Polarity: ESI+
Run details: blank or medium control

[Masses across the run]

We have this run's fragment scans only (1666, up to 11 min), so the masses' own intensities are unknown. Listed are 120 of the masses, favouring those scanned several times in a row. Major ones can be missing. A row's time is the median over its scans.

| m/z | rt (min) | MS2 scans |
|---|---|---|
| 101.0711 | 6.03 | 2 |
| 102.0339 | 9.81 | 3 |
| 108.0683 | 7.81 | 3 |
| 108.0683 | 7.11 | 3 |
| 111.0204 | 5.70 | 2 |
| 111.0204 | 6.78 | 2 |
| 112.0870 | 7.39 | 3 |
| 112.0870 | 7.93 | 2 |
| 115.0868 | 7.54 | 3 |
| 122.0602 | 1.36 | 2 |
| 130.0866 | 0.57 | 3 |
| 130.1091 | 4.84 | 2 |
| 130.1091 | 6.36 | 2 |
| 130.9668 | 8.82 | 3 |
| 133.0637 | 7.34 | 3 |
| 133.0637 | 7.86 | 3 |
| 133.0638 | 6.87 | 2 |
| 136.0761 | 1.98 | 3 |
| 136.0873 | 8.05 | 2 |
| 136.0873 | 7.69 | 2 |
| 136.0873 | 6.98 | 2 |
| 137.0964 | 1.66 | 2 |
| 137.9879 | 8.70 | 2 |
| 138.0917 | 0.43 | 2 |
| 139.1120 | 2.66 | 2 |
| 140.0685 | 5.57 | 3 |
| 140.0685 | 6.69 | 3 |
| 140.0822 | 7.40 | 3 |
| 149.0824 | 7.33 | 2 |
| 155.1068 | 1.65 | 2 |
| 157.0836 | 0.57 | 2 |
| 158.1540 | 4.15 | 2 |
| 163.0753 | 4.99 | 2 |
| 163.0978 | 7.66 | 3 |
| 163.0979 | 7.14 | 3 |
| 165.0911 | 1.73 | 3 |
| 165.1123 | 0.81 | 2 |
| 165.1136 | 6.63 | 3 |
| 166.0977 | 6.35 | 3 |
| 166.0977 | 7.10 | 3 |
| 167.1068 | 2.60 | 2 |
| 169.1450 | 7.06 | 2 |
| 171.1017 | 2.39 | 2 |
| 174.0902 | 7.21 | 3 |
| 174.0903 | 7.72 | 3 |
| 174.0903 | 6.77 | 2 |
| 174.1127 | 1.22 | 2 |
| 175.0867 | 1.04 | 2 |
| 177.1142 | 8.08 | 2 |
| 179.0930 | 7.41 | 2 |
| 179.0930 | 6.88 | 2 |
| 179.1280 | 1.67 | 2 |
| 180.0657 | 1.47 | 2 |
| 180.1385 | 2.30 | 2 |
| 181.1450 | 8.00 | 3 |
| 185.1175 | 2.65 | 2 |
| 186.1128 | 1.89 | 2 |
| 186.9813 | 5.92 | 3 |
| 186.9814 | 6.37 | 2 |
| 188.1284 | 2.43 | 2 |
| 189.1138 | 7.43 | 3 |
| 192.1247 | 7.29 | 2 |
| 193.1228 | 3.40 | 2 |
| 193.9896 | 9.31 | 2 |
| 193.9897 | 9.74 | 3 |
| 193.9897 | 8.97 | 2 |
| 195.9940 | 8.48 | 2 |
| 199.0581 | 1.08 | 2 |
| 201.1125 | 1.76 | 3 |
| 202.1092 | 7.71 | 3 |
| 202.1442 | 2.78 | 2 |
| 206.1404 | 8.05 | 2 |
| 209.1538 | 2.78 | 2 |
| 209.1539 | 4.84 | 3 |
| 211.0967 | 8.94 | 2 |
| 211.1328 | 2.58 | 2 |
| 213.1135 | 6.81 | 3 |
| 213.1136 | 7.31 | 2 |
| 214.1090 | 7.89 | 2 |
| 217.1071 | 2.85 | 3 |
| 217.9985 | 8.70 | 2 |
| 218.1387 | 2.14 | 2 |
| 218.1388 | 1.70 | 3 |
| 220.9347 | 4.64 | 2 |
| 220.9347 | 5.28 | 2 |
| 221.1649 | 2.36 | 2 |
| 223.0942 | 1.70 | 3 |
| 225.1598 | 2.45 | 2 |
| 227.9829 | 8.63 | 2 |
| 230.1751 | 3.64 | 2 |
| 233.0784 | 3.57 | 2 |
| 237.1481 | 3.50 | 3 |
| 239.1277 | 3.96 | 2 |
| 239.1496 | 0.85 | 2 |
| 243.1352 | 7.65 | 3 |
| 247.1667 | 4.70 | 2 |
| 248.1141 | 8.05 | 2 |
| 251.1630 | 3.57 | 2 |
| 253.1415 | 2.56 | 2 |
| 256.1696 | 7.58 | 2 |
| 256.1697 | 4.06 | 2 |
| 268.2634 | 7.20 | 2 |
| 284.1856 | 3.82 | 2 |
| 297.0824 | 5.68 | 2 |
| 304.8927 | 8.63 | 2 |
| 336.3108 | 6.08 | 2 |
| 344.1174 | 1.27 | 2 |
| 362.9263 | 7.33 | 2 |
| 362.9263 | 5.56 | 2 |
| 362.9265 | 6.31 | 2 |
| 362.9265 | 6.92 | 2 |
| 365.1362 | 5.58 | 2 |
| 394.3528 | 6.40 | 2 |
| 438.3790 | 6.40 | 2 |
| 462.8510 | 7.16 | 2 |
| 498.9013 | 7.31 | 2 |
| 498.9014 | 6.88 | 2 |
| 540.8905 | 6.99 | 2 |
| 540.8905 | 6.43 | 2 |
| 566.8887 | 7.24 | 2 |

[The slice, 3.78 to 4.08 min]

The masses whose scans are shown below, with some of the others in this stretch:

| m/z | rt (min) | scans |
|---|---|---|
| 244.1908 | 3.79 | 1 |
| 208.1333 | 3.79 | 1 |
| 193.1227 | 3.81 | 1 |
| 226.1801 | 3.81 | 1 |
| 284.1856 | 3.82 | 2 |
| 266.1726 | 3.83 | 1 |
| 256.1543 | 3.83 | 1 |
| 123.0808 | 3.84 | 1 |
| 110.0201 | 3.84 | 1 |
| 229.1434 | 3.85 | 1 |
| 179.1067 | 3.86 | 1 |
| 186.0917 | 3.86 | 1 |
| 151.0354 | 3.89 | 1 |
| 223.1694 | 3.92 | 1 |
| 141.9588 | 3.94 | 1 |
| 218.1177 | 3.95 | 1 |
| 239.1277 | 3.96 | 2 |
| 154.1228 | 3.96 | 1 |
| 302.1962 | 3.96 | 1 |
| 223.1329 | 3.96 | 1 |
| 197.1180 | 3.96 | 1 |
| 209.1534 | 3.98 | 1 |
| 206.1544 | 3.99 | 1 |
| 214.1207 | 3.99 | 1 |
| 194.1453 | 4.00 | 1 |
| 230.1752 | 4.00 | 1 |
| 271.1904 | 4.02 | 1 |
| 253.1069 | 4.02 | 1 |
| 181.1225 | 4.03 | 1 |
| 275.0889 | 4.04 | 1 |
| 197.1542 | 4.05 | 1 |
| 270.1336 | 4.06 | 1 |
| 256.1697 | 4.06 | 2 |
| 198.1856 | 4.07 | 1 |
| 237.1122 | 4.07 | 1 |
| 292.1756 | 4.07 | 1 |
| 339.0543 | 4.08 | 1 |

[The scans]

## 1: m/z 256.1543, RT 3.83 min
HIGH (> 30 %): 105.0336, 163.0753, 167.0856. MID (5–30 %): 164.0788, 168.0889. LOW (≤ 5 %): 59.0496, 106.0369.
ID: Ion formula C13H22NO4+; adduct and structure open. Class: Benzene and substituted derivatives.

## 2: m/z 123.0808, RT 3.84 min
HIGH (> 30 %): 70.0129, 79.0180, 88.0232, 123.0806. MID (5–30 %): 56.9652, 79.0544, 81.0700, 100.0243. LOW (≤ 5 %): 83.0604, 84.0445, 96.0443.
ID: Likely formula C8H10O ([M+H]+, ion C8H11O+).

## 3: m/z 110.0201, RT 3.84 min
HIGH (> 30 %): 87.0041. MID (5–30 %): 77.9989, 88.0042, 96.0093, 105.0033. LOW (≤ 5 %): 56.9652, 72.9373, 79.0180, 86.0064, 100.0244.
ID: Reads as inorganic or metal-containing ion. A better scan would help confirm this.

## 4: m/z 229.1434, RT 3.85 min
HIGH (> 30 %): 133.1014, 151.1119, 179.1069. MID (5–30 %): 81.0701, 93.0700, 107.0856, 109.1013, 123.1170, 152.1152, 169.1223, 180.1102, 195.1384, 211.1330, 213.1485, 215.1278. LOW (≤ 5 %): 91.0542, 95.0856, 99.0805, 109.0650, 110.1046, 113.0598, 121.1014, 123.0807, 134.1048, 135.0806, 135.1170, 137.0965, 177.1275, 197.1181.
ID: Ion formula C12H21O4+; adduct and structure open.

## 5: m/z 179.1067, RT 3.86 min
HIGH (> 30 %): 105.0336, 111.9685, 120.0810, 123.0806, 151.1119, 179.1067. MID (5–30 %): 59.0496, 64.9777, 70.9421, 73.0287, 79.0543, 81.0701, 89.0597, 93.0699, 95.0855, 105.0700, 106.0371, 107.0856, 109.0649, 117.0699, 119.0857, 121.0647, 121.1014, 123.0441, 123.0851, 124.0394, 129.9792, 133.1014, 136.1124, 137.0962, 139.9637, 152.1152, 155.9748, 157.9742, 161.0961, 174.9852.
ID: Precursor loses CO to 151.1119, C2H2O to 137.0962, CH2O2 to 133.1014, C4H8 to 123.0441. Fragments with one fitting formula: 133.1014 C10H13+, 121.1014 C9H13+, 120.0810 C8H10N+, 105.0700 C8H9+, 95.0855 C7H11+.

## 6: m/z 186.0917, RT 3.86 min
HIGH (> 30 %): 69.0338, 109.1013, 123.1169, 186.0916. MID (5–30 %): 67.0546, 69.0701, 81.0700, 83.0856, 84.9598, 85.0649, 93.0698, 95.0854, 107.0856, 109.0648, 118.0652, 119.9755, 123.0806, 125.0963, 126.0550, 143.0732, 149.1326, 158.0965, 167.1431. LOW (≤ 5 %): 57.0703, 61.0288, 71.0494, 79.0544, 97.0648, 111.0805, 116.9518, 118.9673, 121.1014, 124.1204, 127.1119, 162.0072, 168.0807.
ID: Tentative composition C12H12NO+. This spectrum alone may not be enough to confirm it.

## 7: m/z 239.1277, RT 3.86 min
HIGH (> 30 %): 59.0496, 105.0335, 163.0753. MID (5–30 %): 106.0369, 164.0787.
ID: Likely formula C13H18O4 ([M+H]+, ion C13H19O4+).
Chance of each structure for C13H18O4 [M+H]+: 2-[2-(2-methoxyethoxy)ethoxy]-1-phenylethanone, COCCOCCOCC(=O)c1ccccc1: 14%; 1-(2-hydroxypropoxy)propan-2-yl benzoate, CC(O)COCC(C)OC(=O)c1ccccc1: 9%; other: 77%

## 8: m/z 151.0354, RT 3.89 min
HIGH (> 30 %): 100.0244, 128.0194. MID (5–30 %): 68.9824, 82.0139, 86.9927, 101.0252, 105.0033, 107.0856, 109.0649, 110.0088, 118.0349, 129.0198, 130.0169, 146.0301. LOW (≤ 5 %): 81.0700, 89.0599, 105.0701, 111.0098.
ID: Probably not a sample metabolite as such: magnesium adduct ion, MgC5H7N2O2+.

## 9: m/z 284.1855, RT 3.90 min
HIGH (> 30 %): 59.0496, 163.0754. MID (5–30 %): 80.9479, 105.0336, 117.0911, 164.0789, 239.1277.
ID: Tentative composition C15H26NO4+. Much of the strong signal is not assigned to this ion.

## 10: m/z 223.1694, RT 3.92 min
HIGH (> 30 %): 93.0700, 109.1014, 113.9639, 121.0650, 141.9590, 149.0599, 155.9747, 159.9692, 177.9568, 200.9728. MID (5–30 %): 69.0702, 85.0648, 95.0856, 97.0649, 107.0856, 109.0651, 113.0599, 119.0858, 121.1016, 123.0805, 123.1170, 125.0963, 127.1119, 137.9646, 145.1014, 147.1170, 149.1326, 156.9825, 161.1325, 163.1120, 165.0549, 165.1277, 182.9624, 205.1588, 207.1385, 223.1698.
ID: Likely formula C14H22O2 ([M+H]+, ion C14H23O2+).

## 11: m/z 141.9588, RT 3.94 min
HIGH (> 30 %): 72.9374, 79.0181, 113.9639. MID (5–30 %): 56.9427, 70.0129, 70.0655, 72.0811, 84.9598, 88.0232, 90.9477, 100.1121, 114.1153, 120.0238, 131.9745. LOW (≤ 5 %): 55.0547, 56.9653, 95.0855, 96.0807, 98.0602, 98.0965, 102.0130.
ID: Probably not a sample metabolite as such: iron adduct ion, FeC3H4NO2+.

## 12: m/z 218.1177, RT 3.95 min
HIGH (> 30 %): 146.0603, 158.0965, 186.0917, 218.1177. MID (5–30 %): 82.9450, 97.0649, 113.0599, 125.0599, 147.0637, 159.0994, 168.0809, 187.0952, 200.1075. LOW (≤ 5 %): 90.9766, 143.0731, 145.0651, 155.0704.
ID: Likely formula C13H15NO2 ([M+H]+, ion C13H16NO2+).

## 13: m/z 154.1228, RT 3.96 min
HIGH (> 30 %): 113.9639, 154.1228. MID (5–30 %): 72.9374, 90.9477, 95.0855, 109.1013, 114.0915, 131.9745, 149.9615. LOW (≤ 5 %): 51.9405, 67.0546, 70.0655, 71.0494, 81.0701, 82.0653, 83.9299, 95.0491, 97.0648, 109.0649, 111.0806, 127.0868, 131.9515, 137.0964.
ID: Tentative composition C9H16NO+.

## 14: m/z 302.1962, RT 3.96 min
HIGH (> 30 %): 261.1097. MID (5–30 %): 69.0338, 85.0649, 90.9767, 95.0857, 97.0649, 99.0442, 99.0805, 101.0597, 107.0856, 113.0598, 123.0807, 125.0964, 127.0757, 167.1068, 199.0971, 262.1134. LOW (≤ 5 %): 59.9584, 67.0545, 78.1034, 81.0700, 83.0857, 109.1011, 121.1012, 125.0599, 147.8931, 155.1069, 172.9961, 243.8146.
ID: Tentative composition C15H28NO5+. Much of the strong signal is not assigned to this ion.

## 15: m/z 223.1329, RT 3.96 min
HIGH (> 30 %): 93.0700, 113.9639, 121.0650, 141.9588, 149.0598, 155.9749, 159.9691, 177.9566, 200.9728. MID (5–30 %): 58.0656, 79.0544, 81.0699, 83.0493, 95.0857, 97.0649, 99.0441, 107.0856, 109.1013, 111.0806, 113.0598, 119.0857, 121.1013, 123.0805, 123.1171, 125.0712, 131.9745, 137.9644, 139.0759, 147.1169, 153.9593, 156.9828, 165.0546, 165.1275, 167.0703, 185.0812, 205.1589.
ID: Likely formula C13H18O3 ([M+H]+, ion C13H19O3+).

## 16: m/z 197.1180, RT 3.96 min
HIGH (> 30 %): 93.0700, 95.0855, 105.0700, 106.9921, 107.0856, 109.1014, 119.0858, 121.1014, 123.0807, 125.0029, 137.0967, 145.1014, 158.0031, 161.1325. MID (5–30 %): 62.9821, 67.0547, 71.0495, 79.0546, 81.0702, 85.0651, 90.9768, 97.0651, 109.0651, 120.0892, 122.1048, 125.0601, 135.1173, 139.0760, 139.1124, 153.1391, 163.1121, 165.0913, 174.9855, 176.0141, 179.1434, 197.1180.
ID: Ion formula C11H17O3+; adduct and structure open. Possibly formed in the source.

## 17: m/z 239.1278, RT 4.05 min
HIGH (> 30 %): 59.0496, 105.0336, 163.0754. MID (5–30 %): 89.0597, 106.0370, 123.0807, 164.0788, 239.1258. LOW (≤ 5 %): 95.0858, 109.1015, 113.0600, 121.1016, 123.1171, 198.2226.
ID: Likely formula C13H18O4 ([M+H]+, ion C13H19O4+). Class: Benzene and substituted derivatives.
Chance of each structure for C13H18O4 [M+H]+: 1-(2-hydroxypropoxy)propan-2-yl benzoate, CC(O)COCC(C)OC(=O)c1ccccc1: 10%; other: 90%

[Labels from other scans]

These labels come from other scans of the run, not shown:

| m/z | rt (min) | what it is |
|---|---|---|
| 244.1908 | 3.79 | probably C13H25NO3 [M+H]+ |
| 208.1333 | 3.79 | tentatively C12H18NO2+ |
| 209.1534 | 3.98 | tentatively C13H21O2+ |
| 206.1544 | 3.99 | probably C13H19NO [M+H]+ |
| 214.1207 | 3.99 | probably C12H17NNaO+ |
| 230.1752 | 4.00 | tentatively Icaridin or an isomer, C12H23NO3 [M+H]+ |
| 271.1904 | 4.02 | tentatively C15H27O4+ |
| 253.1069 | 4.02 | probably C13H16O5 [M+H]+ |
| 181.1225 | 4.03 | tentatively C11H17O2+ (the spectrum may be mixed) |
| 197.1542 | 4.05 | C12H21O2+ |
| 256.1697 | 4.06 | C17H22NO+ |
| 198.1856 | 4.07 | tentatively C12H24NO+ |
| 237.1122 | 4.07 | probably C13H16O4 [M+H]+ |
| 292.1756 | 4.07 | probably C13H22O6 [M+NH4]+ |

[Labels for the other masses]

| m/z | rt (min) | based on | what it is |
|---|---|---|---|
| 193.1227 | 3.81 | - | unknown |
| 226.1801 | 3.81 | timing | probably [M+H-H2O]+ of the molecule that gives 244.1908 (C13H25NO3) |
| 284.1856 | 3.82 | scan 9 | tentatively C15H26NO4+ (the spectrum may be mixed) |
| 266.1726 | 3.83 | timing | probably [M+Na]+ of the molecule that gives 244.1908 (C13H25NO3) |
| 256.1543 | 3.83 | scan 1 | C13H22NO4+ |
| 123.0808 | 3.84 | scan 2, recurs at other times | probably C8H10O [M+H]+ (perhaps background, or a peak's tail) |
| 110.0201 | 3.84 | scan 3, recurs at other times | probably an inorganic or metal-containing ion (perhaps background, or a peak's tail) |
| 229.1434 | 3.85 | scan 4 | C12H21O4+ |
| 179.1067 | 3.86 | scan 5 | unknown |
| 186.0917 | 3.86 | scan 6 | tentatively C12H12NO+ |
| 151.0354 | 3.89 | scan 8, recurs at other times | probably a magnesium adduct ion (perhaps background, or a peak's tail) |
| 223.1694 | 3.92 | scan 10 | probably C14H22O2 [M+H]+ |
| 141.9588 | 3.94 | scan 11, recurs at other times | probably an iron adduct ion (perhaps background, or a peak's tail) |
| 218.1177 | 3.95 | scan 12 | probably C13H15NO2 [M+H]+ |
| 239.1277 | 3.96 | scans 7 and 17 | probably C13H18O4 [M+H]+ |
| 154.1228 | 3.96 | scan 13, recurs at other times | tentatively C9H16NO+ (perhaps background, or a peak's tail) |
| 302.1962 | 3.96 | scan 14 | tentatively C15H28NO5+ (the spectrum may be mixed) |
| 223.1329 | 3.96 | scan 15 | probably C13H18O3 [M+H]+ |
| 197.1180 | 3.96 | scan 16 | C11H17O3+ |
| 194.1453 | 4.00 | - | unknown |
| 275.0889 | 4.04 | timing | probably [M+Na]+ of the molecule that gives 253.1069 (C13H16O5) |
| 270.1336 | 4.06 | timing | probably [M+NH4]+ of the molecule that gives 253.1069 (C13H16O5) |
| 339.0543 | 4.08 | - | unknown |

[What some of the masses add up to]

- At 3.79 min, 3 masses probably come from one molecule, C13H25NO3: 244.1908 [M+H]+, 266.1726 [M+Na]+ and 226.1801 [M+H-H2O]+.
- At 4.02 min, 3 masses probably come from one molecule, C13H16O5: 253.1069 [M+H]+, 275.0889 [M+Na]+ and 270.1336 [M+NH4]+.